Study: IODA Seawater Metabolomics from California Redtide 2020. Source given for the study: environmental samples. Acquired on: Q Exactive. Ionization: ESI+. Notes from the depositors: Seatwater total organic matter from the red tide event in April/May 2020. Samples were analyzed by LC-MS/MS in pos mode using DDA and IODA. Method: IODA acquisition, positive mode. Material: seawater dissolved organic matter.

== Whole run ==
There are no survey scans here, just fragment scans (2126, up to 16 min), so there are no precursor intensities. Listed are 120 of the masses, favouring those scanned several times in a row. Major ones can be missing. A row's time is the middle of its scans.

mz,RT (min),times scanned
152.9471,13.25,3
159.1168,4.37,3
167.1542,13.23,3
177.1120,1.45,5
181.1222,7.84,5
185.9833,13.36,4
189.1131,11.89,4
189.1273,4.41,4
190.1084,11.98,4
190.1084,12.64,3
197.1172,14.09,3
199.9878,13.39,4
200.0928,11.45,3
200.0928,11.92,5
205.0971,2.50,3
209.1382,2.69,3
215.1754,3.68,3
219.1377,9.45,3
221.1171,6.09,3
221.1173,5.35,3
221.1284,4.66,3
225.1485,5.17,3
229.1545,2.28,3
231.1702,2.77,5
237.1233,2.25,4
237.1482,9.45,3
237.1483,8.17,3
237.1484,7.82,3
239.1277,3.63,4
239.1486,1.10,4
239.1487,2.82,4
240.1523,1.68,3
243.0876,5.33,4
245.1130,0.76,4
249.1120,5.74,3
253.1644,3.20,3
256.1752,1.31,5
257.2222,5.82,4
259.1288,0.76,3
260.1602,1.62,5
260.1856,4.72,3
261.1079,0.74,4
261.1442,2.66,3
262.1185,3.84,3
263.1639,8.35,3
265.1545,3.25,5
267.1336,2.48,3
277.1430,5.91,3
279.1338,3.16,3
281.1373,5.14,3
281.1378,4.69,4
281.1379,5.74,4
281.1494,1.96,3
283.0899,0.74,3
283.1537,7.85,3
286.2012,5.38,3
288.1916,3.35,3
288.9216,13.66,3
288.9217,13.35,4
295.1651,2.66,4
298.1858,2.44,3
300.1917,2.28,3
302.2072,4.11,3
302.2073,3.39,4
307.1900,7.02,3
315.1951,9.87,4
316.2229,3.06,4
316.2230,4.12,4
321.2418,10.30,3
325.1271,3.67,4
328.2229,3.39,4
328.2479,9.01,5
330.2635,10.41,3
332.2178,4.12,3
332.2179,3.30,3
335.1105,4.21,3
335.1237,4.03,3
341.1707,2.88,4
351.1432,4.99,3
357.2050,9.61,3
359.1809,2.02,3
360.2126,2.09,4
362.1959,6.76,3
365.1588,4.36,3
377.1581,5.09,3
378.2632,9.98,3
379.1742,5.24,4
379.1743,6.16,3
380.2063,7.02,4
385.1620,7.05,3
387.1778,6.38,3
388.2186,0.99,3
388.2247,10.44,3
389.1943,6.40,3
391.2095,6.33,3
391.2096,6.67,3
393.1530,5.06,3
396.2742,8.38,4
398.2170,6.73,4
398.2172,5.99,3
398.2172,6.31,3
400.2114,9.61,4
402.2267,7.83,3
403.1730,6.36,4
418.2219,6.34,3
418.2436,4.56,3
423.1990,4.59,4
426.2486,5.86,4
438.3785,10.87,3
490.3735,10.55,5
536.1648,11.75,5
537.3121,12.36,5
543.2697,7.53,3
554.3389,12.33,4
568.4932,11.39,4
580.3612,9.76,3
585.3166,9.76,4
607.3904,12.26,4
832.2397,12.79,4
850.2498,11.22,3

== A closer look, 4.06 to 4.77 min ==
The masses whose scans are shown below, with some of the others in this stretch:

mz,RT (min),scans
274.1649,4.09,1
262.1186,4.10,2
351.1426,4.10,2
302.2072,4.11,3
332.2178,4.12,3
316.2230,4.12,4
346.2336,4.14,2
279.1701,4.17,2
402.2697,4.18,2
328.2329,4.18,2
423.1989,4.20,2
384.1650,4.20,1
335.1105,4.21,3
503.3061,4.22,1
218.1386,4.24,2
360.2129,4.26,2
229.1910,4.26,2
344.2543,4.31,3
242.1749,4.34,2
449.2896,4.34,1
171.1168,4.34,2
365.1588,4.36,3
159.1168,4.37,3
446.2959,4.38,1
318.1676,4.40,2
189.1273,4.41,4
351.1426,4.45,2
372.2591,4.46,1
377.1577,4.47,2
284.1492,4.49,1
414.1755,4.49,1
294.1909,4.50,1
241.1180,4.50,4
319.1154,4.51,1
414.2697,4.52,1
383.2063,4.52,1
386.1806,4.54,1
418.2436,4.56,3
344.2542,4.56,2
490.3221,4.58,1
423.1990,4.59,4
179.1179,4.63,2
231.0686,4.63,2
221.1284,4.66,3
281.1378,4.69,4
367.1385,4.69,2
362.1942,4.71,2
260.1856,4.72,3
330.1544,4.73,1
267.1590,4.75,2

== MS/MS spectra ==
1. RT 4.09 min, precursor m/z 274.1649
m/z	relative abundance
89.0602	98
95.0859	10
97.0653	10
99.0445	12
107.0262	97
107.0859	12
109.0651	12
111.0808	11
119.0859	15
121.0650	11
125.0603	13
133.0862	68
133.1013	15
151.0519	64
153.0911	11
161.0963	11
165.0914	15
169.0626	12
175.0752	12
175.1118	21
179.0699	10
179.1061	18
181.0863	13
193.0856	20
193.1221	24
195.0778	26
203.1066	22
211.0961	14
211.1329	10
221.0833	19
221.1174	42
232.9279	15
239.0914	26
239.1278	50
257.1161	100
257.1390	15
Ion formula probably C13H24NO5+. This spectrum alone may not be enough to confirm it. Confidence 0.55.
Fragment ions: m/z 257.1390 C13H21O5+ loss of NH3; m/z 239.1278 C13H19O4+ loss of H2O + NH3; m/z 221.1174 C13H17O3+ loss of 2 H2O + NH3; m/z 211.1329 C12H19O3+ loss of CH5NO2; m/z 211.0961 C11H15O4+; m/z 203.1066 C13H15O2+; m/z 193.1221 C12H17O2+; m/z 193.0856 C11H13O3+; m/z 181.0863 C10H13O3+; m/z 179.1061 C11H15O2+; m/z 179.0699 C10H11O3+; m/z 175.1118 C12H15O+; m/z 175.0752 C11H11O2+; m/z 165.0914 C10H13O2+; m/z 161.0963 C11H13O+; m/z 153.0911 C9H13O2+; m/z 125.0603 C7H9O2+; m/z 121.0650 C8H9O+; m/z 119.0859 C9H11+; m/z 111.0808 C7H11O+; m/z 109.0651 C7H9O+; m/z 107.0859 C8H11+; m/z 99.0445 C5H7O2+; m/z 97.0653 C6H9O+; m/z 95.0859 C7H11+; m/z 89.0602 C4H9O2+

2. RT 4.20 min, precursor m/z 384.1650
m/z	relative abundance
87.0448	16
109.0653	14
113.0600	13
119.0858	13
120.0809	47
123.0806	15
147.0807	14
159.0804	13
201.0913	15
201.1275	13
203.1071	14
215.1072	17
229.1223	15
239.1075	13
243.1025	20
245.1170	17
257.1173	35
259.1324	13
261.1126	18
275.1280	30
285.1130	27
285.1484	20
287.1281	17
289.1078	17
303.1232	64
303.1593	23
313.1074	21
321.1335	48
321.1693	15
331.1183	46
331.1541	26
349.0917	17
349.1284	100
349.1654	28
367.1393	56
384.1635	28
Ion formula C18H26NO8+; adduct and structure open. Confidence 1.00.
Fragment ions: m/z 384.1635 C18H26NO8+ precursor; m/z 367.1393 C18H23O8+ loss of NH3; m/z 349.1284 C18H21O7+ loss of H2O + NH3; m/z 331.1183 C18H19O6+ loss of 2 H2O + NH3; m/z 321.1335 C17H21O6+ loss of CH5NO2; m/z 313.1074 C18H17O5+; m/z 303.1232 C17H19O5+; m/z 289.1078 C16H17O5+; m/z 287.1281 C17H19O4+; m/z 285.1130 C17H17O4+; m/z 275.1280 C16H19O4+; m/z 261.1126 C15H17O4+; m/z 259.1324 C16H19O3+; m/z 257.1173 C16H17O3+; m/z 245.1170 C15H17O3+; m/z 243.1025 C15H15O3+; m/z 239.1075 C16H15O2+; m/z 229.1223 C15H17O2+; m/z 215.1072 C14H15O2+; m/z 203.1071 C13H15O2+; m/z 201.1275 C14H17O+; m/z 201.0913 C13H13O2+; m/z 159.0804 C11H11O+; m/z 147.0807 C10H11O+; m/z 119.0858 C9H11+; m/z 113.0600 C6H9O2+; m/z 109.0653 C7H9O+; m/z 87.0448 C4H7O2+

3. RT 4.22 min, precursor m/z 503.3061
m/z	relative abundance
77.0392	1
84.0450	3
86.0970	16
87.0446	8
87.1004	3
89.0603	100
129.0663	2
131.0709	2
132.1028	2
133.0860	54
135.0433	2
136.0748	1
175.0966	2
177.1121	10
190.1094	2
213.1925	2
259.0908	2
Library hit: undecaethylene glycol; C22H46O12; [M+H]+; OCCOCCOCCOCCOCCOCCOCCOCCOCCOCCOCCO. Belongs to Organooxygen compounds.
Fragment ions: m/z 177.1121 C8H17O4+ from *CCOCCOCCOCCO; m/z 175.0966 C8H15O4+; m/z 131.0709 C6H11O3+; m/z 89.0603 C4H9O2+ from *CCOCCO; m/z 87.0446 C4H7O2+

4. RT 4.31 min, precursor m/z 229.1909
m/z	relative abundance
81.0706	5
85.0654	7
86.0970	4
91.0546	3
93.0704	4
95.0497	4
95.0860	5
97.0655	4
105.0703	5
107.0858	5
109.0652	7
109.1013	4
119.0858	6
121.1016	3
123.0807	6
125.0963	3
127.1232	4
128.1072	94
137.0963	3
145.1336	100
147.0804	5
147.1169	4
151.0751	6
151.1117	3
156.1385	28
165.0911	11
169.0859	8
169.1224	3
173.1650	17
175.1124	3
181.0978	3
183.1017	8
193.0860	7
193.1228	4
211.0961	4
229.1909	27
C12H25N2O2+; most likely C12H24N2O2 as [M+H]+. No structure assigned. Confidence 0.97.
Fragment ions: m/z 229.1909 C12H25N2O2+ precursor; m/z 173.1650 C9H21N2O+ loss of C3H4O; m/z 156.1385 C9H18NO+ loss of C3H7NO; m/z 145.1336 C7H17N2O+ loss of C5H8O; m/z 128.1072 C7H14NO+; m/z 119.0858 C9H11+; m/z 109.0652 C7H9O+; m/z 107.0858 C8H11+; m/z 105.0703 C8H9+; m/z 97.0655 C6H9O+; m/z 95.0860 C7H11+; m/z 95.0497 C6H7O+; m/z 85.0654 C5H9O+; m/z 81.0706 C6H9+

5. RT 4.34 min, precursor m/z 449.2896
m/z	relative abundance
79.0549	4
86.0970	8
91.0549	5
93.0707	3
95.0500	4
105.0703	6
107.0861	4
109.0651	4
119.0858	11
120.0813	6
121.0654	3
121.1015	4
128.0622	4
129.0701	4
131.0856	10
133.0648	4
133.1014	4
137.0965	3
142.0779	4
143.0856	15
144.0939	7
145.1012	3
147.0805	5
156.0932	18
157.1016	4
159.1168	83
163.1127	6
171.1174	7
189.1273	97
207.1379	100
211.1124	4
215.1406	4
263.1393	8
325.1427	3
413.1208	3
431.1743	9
Ion formula C26H41O6+; adduct and structure open. Confidence 0.94.
Fragment ions: m/z 207.1379 C13H19O2+; m/z 189.1273 C13H17O+; m/z 171.1174 C13H15+; m/z 163.1127 C11H15O+; m/z 159.1168 C12H15+; m/z 156.0932 C12H12+•; m/z 147.0805 C10H11O+; m/z 143.0856 C11H11+; m/z 129.0701 C10H9+; m/z 119.0858 C9H11+; m/z 109.0651 C7H9O+; m/z 107.0861 C8H11+; m/z 105.0703 C8H9+; m/z 95.0500 C6H7O+; m/z 91.0549 C7H7+; m/z 79.0549 C6H7+

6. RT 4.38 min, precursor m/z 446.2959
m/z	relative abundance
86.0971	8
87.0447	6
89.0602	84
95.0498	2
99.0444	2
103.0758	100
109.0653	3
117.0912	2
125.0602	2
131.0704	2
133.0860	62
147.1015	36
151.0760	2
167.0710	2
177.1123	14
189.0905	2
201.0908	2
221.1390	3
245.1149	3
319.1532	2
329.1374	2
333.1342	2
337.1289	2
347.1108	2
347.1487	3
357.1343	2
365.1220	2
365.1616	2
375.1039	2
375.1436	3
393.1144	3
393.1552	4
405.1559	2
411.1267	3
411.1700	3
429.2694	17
C19H44NO10+; most likely C19H40O10 as [M+NH4]+. No structure assigned. Confidence 0.96. Likely class: Organooxygen compounds.
Candidates for C19H40O10 [M+NH4]+, with the chance of each: nonaethylene glycol monomethyl ether, COCCOCCOCCOCCOCCOCCOCCOCCOCCO (0.50); none of these (0.50)
Fragment ions: m/z 429.2694 C19H41O10+ loss of NH3; m/z 177.1123 C8H17O4+; m/z 147.1015 C7H15O3+; m/z 103.0758 C5H11O2+; m/z 89.0602 C4H9O2+; m/z 87.0447 C4H7O2+

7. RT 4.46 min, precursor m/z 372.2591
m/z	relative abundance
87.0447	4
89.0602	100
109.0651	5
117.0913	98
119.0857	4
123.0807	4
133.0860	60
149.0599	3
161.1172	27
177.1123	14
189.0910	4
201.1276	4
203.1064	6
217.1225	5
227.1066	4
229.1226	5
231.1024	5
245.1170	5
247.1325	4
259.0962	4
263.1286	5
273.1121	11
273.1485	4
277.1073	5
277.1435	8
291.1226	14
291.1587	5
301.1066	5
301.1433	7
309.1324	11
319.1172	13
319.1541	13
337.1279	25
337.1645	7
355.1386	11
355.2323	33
C16H38NO8+; most likely C16H34O8 as [M+NH4]+. No structure assigned. Confidence 0.98. Likely class: Organooxygen compounds.
Candidates for C16H34O8 [M+NH4]+, with the chance of each: CCOCCOCCOCCOCCOCCOCCOCCO (0.44); none of these (0.56)
Fragment ions: m/z 355.2323 C16H35O8+ loss of NH3; m/z 203.1064 C13H15O2+; m/z 177.1123 C8H17O4+; m/z 161.1172 C8H17O3+; m/z 117.0913 C6H13O2+; m/z 109.0651 C7H9O+; m/z 89.0602 C4H9O2+

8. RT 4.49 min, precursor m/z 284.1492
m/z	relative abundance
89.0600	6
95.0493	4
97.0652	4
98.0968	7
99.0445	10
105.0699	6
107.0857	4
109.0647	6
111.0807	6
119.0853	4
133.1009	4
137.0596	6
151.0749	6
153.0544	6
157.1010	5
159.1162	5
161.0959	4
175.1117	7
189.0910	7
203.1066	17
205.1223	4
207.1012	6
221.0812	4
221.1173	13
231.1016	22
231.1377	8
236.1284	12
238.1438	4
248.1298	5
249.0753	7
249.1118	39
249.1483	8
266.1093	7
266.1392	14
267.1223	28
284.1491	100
Ion formula C14H22NO5+; adduct and structure open. Confidence 1.00.
Fragment ions: m/z 284.1491 C14H22NO5+ precursor; m/z 267.1223 C14H19O5+ loss of NH3; m/z 266.1392 C14H20NO4+ loss of H2O; m/z 249.1118 C14H17O4+ loss of H2O + NH3; m/z 238.1438 C13H20NO3+ loss of CH2O2; m/z 236.1284 C13H18NO3+ loss of CH4O2; m/z 231.1016 C14H15O3+ loss of 2 H2O + NH3; m/z 221.1173 C13H17O3+ loss of CH5NO2; m/z 221.0812 C12H13O4+; m/z 207.1012 C12H15O3+ loss of C2H7NO2; m/z 205.1223 C13H17O2+ loss of CH5NO3; m/z 203.1066 C13H15O2+; m/z 189.0910 C12H13O2+; m/z 175.1117 C12H15O+; m/z 161.0959 C11H13O+; m/z 159.1162 C12H15+; m/z 157.1010 C12H13+; m/z 153.0544 C8H9O3+; m/z 151.0749 C9H11O2+; m/z 137.0596 C8H9O2+; m/z 119.0853 C9H11+; m/z 111.0807 C7H11O+; m/z 109.0647 C7H9O+; m/z 107.0857 C8H11+; m/z 105.0699 C8H9+; m/z 99.0445 C5H7O2+; m/z 97.0652 C6H9O+; m/z 95.0493 C6H7O+; m/z 89.0600 C4H9O2+

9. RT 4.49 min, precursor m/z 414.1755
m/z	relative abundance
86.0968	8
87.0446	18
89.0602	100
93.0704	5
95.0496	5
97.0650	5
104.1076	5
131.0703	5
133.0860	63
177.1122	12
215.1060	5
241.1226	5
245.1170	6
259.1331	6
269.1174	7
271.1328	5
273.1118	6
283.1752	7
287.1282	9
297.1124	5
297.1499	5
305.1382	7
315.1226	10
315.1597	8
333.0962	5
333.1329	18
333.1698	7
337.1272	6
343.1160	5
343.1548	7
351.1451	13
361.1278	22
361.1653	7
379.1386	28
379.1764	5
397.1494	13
Ion formula C19H28NO9+; adduct and structure open. Confidence 1.00.
Fragment ions: m/z 397.1494 C19H25O9+ loss of NH3; m/z 379.1386 C19H23O8+ loss of H2O + NH3; m/z 361.1278 C19H21O7+ loss of 2 H2O + NH3; m/z 351.1451 C18H23O7+ loss of CH5NO2; m/z 333.1329 C18H21O6+; m/z 315.1226 C18H19O5+; m/z 305.1382 C17H21O5+; m/z 297.1124 C18H17O4+; m/z 287.1282 C17H19O4+; m/z 273.1118 C16H17O4+; m/z 271.1328 C17H19O3+; m/z 269.1174 C17H17O3+; m/z 259.1331 C16H19O3+; m/z 245.1170 C15H17O3+; m/z 241.1226 C16H17O2+; m/z 177.1122 C8H17O4+; m/z 131.0703 C6H11O3+; m/z 97.0650 C6H9O+; m/z 95.0496 C6H7O+; m/z 93.0704 C7H9+; m/z 89.0602 C4H9O2+; m/z 87.0446 C4H7O2+

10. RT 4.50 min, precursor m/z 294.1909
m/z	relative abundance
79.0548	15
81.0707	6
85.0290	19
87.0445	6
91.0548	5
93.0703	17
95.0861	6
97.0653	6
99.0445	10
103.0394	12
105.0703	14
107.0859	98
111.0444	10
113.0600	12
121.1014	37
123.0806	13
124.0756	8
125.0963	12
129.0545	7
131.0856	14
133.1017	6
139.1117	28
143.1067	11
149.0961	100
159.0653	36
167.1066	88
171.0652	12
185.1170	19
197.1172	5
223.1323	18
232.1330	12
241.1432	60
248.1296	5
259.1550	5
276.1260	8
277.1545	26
Ion formula probably C13H28NO6+. Confidence 0.77.
Fragment ions: m/z 259.1550 C13H23O5+ loss of H2O + NH3; m/z 241.1432 C13H21O4+ loss of 2 H2O + NH3; m/z 197.1172 C11H17O3+; m/z 185.1170 C10H17O3+; m/z 167.1066 C10H15O2+; m/z 159.0653 C7H11O4+; m/z 149.0961 C10H13O+; m/z 143.1067 C8H15O2+; m/z 139.1117 C9H15O+; m/z 129.0545 C6H9O3+; m/z 125.0963 C8H13O+; m/z 124.0756 C7H10NO+; m/z 113.0600 C6H9O2+; m/z 111.0444 C6H7O2+; m/z 107.0859 C8H11+; m/z 105.0703 C8H9+; m/z 103.0394 C4H7O3+; m/z 99.0445 C5H7O2+; m/z 97.0653 C6H9O+; m/z 95.0861 C7H11+; m/z 93.0703 C7H9+; m/z 91.0548 C7H7+; m/z 87.0445 C4H7O2+; m/z 85.0290 C4H5O2+; m/z 81.0707 C6H9+; m/z 79.0548 C6H7+

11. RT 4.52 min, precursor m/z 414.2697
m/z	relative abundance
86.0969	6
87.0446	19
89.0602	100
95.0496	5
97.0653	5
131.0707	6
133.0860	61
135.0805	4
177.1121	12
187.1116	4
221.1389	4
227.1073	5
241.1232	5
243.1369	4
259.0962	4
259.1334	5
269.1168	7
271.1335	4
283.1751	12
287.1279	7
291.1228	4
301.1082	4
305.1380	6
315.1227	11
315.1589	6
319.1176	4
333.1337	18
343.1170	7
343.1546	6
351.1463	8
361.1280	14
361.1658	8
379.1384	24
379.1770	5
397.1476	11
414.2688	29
C18H40NO9+; most likely C18H36O9 as [M+NH4]+. No structure assigned. Confidence 0.93.
Candidates for C18H36O9 [M+NH4]+, with the chance of each: C=COCCOCCOCCOCCOCCOCCOCCOCCO (0.27); none of these (0.73)
Fragment ions: m/z 414.2688 C18H40NO9+ precursor; m/z 283.1751 C12H27O7+; m/z 227.1073 C15H15O2+; m/z 177.1121 C8H17O4+; m/z 131.0707 C6H11O3+; m/z 97.0653 C6H9O+; m/z 95.0496 C6H7O+; m/z 89.0602 C4H9O2+; m/z 87.0446 C4H7O2+

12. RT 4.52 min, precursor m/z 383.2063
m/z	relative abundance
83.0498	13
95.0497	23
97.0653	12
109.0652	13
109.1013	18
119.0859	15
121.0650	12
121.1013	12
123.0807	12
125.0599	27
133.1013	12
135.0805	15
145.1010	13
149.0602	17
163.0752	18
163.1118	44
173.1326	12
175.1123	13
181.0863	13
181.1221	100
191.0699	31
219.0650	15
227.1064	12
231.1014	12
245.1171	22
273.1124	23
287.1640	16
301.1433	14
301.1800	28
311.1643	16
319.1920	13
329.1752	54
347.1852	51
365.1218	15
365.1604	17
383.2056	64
C20H31O7+; most likely C20H30O7 as [M+H]+. No structure assigned. Confidence 0.77.
Fragment ions: m/z 383.2056 C20H31O7+ precursor; m/z 347.1852 C20H27O5+ loss of 2 H2O; m/z 329.1752 C20H25O4+ loss of 3 H2O; m/z 319.1920 C19H27O4+ loss of CH2O2 + H2O; m/z 311.1643 C20H23O3+; m/z 301.1800 C19H25O3+; m/z 301.1433 C18H21O4+; m/z 287.1640 C18H23O3+; m/z 191.0699 C11H11O3+; m/z 181.1221 C11H17O2+; m/z 181.0863 C10H13O3+; m/z 175.1123 C12H15O+; m/z 173.1326 C13H17+; m/z 163.1118 C11H15O+; m/z 163.0752 C10H11O2+; m/z 149.0602 C9H9O2+; m/z 125.0599 C7H9O2+; m/z 121.0650 C8H9O+; m/z 119.0859 C9H11+; m/z 109.1013 C8H13+; m/z 109.0652 C7H9O+; m/z 97.0653 C6H9O+; m/z 95.0497 C6H7O+; m/z 83.0498 C5H7O+

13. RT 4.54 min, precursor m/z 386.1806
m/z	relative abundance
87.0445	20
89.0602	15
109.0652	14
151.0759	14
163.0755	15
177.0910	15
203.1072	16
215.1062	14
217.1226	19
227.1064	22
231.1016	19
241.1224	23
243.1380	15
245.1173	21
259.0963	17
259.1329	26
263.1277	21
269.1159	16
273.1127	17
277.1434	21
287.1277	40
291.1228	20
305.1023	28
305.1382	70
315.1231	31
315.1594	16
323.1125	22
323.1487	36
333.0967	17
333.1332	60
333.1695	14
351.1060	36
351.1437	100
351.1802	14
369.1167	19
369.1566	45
C18H28NO8+; most likely C18H24O8 as [M+NH4]+. No structure assigned. Confidence 0.96.
Fragment ions: m/z 351.1437 C18H23O7+ loss of H2O + NH3; m/z 333.1332 C18H21O6+ loss of 2 H2O + NH3; m/z 323.1487 C17H23O6+ loss of CH5NO2; m/z 323.1125 C16H19O7+; m/z 315.1231 C18H19O5+; m/z 305.1382 C17H21O5+; m/z 305.1023 C16H17O6+; m/z 291.1228 C16H19O5+; m/z 287.1277 C17H19O4+; m/z 277.1434 C16H21O4+; m/z 273.1127 C16H17O4+; m/z 263.1277 C15H19O4+; m/z 259.1329 C16H19O3+; m/z 259.0963 C15H15O4+; m/z 245.1173 C15H17O3+; m/z 243.1380 C16H19O2+; m/z 241.1224 C16H17O2+; m/z 227.1064 C15H15O2+; m/z 217.1226 C14H17O2+; m/z 203.1072 C13H15O2+; m/z 177.0910 C11H13O2+; m/z 163.0755 C10H11O2+; m/z 151.0759 C9H11O2+; m/z 109.0652 C7H9O+; m/z 89.0602 C4H9O2+; m/z 87.0445 C4H7O2+

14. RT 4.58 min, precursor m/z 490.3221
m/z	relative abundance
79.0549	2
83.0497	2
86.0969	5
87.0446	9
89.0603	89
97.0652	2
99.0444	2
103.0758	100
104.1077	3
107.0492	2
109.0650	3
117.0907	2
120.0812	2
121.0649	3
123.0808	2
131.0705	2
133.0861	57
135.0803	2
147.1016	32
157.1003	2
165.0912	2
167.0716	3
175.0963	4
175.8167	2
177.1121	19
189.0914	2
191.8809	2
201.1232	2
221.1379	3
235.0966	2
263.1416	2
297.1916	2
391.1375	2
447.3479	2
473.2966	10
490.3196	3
Ion formula C21H48NO11+; adduct and structure open. Confidence 1.00. Likely class: Organooxygen compounds.
Fragment ions: m/z 490.3196 C21H48NO11+ precursor; m/z 473.2966 C21H45O11+ loss of NH3; m/z 177.1121 C8H17O4+; m/z 175.0963 C8H15O4+; m/z 147.1016 C7H15O3+; m/z 103.0758 C5H11O2+; m/z 89.0603 C4H9O2+; m/z 87.0446 C4H7O2+

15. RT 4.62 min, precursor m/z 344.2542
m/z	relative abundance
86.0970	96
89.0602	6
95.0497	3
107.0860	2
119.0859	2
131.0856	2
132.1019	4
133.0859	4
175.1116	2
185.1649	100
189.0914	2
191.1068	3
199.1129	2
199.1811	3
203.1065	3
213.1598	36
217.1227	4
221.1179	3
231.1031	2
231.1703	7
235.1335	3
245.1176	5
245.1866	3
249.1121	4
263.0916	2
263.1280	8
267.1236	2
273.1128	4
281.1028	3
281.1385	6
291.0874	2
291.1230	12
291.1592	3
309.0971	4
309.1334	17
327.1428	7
Tentatively Val-Leu-Ile, CCC(C)C(NC(=O)C(CC(C)C)NC(=O)C(N)C(C)C)C(=O)O or a related isomer (C17H33N3O4, [M+H]+). Confidence 0.50. Likely class: Polypeptides.
Fragment ions: m/z 231.1703 C11H23N2O3+; m/z 213.1598 C11H21N2O2+; m/z 185.1649 C10H21N2O+; m/z 86.0970 C5H12N+

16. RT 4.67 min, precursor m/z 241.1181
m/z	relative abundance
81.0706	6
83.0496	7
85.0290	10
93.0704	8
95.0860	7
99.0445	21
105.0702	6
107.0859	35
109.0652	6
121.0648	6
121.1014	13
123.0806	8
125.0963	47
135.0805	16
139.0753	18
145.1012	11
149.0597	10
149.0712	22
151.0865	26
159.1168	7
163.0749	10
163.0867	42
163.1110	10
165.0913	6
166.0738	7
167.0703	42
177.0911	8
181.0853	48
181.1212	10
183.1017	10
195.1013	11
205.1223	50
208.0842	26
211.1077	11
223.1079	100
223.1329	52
C11H17N2O4+; most likely C11H16N2O4 as [M+H]+. No structure assigned. Confidence 0.80.
Fragment ions: m/z 223.1079 C11H15N2O3+ loss of H2O; m/z 211.1077 C10H15N2O3+ loss of CH2O; m/z 208.0842 C10H12N2O3+•; m/z 183.1017 C10H15O3+ loss of CH2N2O; m/z 167.0703 C9H11O3+ loss of C2H6N2O; m/z 163.0867 C9H11N2O+ loss of C2H6O3; m/z 163.0749 C10H11O2+ loss of CH6N2O2; m/z 151.0865 C8H11N2O+ loss of C3H6O3; m/z 149.0712 C8H9N2O+ loss of C3H8O3; m/z 149.0597 C9H9O2+ loss of C2H8N2O2; m/z 139.0753 C8H11O2+; m/z 125.0963 C8H13O+; m/z 121.0648 C8H9O+; m/z 109.0652 C7H9O+; m/z 107.0859 C8H11+; m/z 105.0702 C8H9+; m/z 99.0445 C5H7O2+; m/z 95.0860 C7H11+; m/z 93.0704 C7H9+; m/z 85.0290 C4H5O2+; m/z 83.0496 C5H7O+; m/z 81.0706 C6H9+

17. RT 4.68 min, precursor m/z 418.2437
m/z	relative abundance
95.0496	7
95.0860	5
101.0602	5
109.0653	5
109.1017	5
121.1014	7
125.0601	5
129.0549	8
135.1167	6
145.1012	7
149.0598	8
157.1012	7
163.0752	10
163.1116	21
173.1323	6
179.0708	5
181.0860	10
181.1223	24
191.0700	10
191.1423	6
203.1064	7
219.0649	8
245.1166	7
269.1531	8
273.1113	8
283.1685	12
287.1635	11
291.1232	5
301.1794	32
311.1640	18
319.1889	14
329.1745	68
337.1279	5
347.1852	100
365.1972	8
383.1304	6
Ion formula probably C20H36NO8+. Confidence 0.62.
Fragment ions: m/z 365.1972 C20H29O6+ loss of 2 H2O + NH3; m/z 347.1852 C20H27O5+; m/z 329.1745 C20H25O4+; m/z 301.1794 C19H25O3+; m/z 219.0649 C12H11O4+; m/z 203.1064 C13H15O2+; m/z 191.0700 C11H11O3+; m/z 181.1223 C11H17O2+; m/z 181.0860 C10H13O3+; m/z 179.0708 C10H11O3+; m/z 173.1323 C13H17+; m/z 163.1116 C11H15O+; m/z 163.0752 C10H11O2+; m/z 157.1012 C12H13+; m/z 149.0598 C9H9O2+; m/z 135.1167 C10H15+; m/z 129.0549 C6H9O3+; m/z 125.0601 C7H9O2+; m/z 109.1017 C8H13+; m/z 109.0653 C7H9O+; m/z 101.0602 C5H9O2+; m/z 95.0860 C7H11+; m/z 95.0496 C6H7O+

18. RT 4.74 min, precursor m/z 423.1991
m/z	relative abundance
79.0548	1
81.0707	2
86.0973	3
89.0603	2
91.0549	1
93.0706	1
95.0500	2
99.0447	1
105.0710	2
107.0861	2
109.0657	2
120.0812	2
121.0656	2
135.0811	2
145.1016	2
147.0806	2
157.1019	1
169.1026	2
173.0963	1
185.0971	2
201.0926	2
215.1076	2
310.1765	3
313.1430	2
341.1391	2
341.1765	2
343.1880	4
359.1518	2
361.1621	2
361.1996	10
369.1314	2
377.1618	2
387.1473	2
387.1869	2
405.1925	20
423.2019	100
Fragments with one fitting formula: 157.1019 C12H13+, 120.0812 C8H10N+, 107.0861 C8H11+, 99.0447 C5H7O2+, 93.0706 C7H9+, 91.0549 C7H7+, 89.0603 C4H9O2+, 79.0548 C6H7+.

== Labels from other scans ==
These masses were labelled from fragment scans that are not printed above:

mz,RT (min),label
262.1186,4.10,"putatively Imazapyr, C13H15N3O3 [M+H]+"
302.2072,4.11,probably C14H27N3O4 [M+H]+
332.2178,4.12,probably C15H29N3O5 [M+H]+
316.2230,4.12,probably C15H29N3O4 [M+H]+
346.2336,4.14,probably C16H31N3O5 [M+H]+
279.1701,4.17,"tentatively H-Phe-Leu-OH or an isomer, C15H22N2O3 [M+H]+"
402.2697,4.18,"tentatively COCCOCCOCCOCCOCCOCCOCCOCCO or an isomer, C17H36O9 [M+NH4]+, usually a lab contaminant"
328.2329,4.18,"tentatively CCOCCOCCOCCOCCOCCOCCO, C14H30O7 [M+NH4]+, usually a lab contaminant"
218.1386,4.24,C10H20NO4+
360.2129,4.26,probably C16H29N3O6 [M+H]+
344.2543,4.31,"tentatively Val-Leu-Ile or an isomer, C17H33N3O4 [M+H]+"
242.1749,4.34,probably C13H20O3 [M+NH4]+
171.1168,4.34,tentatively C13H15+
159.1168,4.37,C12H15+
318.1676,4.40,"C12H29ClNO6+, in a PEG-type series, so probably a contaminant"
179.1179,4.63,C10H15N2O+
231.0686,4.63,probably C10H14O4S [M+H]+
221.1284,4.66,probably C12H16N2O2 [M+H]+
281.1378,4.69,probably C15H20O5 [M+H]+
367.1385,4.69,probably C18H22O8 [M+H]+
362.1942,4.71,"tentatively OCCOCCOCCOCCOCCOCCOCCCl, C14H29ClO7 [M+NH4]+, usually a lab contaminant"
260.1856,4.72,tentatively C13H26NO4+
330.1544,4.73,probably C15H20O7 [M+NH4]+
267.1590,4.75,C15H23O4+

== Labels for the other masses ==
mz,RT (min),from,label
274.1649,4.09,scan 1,tentatively C13H24NO5+
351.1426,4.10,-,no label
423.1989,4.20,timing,"probably [M+K]+ of the molecule that gives 402.2697 (tentatively COCCOCCOCCOCCOCCOCCOCCOCCO or an isomer), usually a lab contaminant"
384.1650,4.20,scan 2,C18H26NO8+
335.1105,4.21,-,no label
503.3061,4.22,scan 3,"putatively undecaethylene glycol, C22H46O12 [M+H]+, usually a lab contaminant"
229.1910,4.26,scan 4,probably C12H24N2O2 [M+H]+
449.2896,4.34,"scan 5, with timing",probably [2M+H]+ of the molecule that gives 242.1749 (C13H20O3)
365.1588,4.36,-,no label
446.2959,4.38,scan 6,probably C19H40O10 [M+NH4]+
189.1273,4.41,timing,probably [M+H-2H2O]+ of the molecule that gives 242.1749 (C13H20O3)
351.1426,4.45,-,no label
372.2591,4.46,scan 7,probably C16H34O8 [M+NH4]+
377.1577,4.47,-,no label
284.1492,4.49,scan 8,C14H22NO5+
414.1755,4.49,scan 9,C19H28NO9+
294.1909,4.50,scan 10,tentatively C13H28NO6+
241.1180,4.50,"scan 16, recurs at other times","probably C11H16N2O4 [M+H]+ (perhaps background, or a peak's tail)"
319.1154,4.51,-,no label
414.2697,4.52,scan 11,probably C18H36O9 [M+NH4]+
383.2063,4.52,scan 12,probably C20H30O7 [M+H]+
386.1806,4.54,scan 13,probably C18H24O8 [M+NH4]+
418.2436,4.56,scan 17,tentatively C20H36NO8+
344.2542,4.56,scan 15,"tentatively Val-Leu-Ile or an isomer, C17H33N3O4 [M+H]+"
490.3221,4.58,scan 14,C21H48NO11+
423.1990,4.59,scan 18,no label

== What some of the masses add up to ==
- At 4.18 min, 2 masses probably come from one molecule, tentatively COCCOCCOCCOCCOCCOCCOCCOCCO or an isomer (C17H36O9), usually a lab contaminant: 402.2697 [M+NH4]+ and 423.1989 [M+K]+.
- At 4.34 min, 3 masses probably come from one molecule, C13H20O3: 242.1749 [M+NH4]+, 189.1273 [M+H-2H2O]+ and 449.2896 [2M+H]+.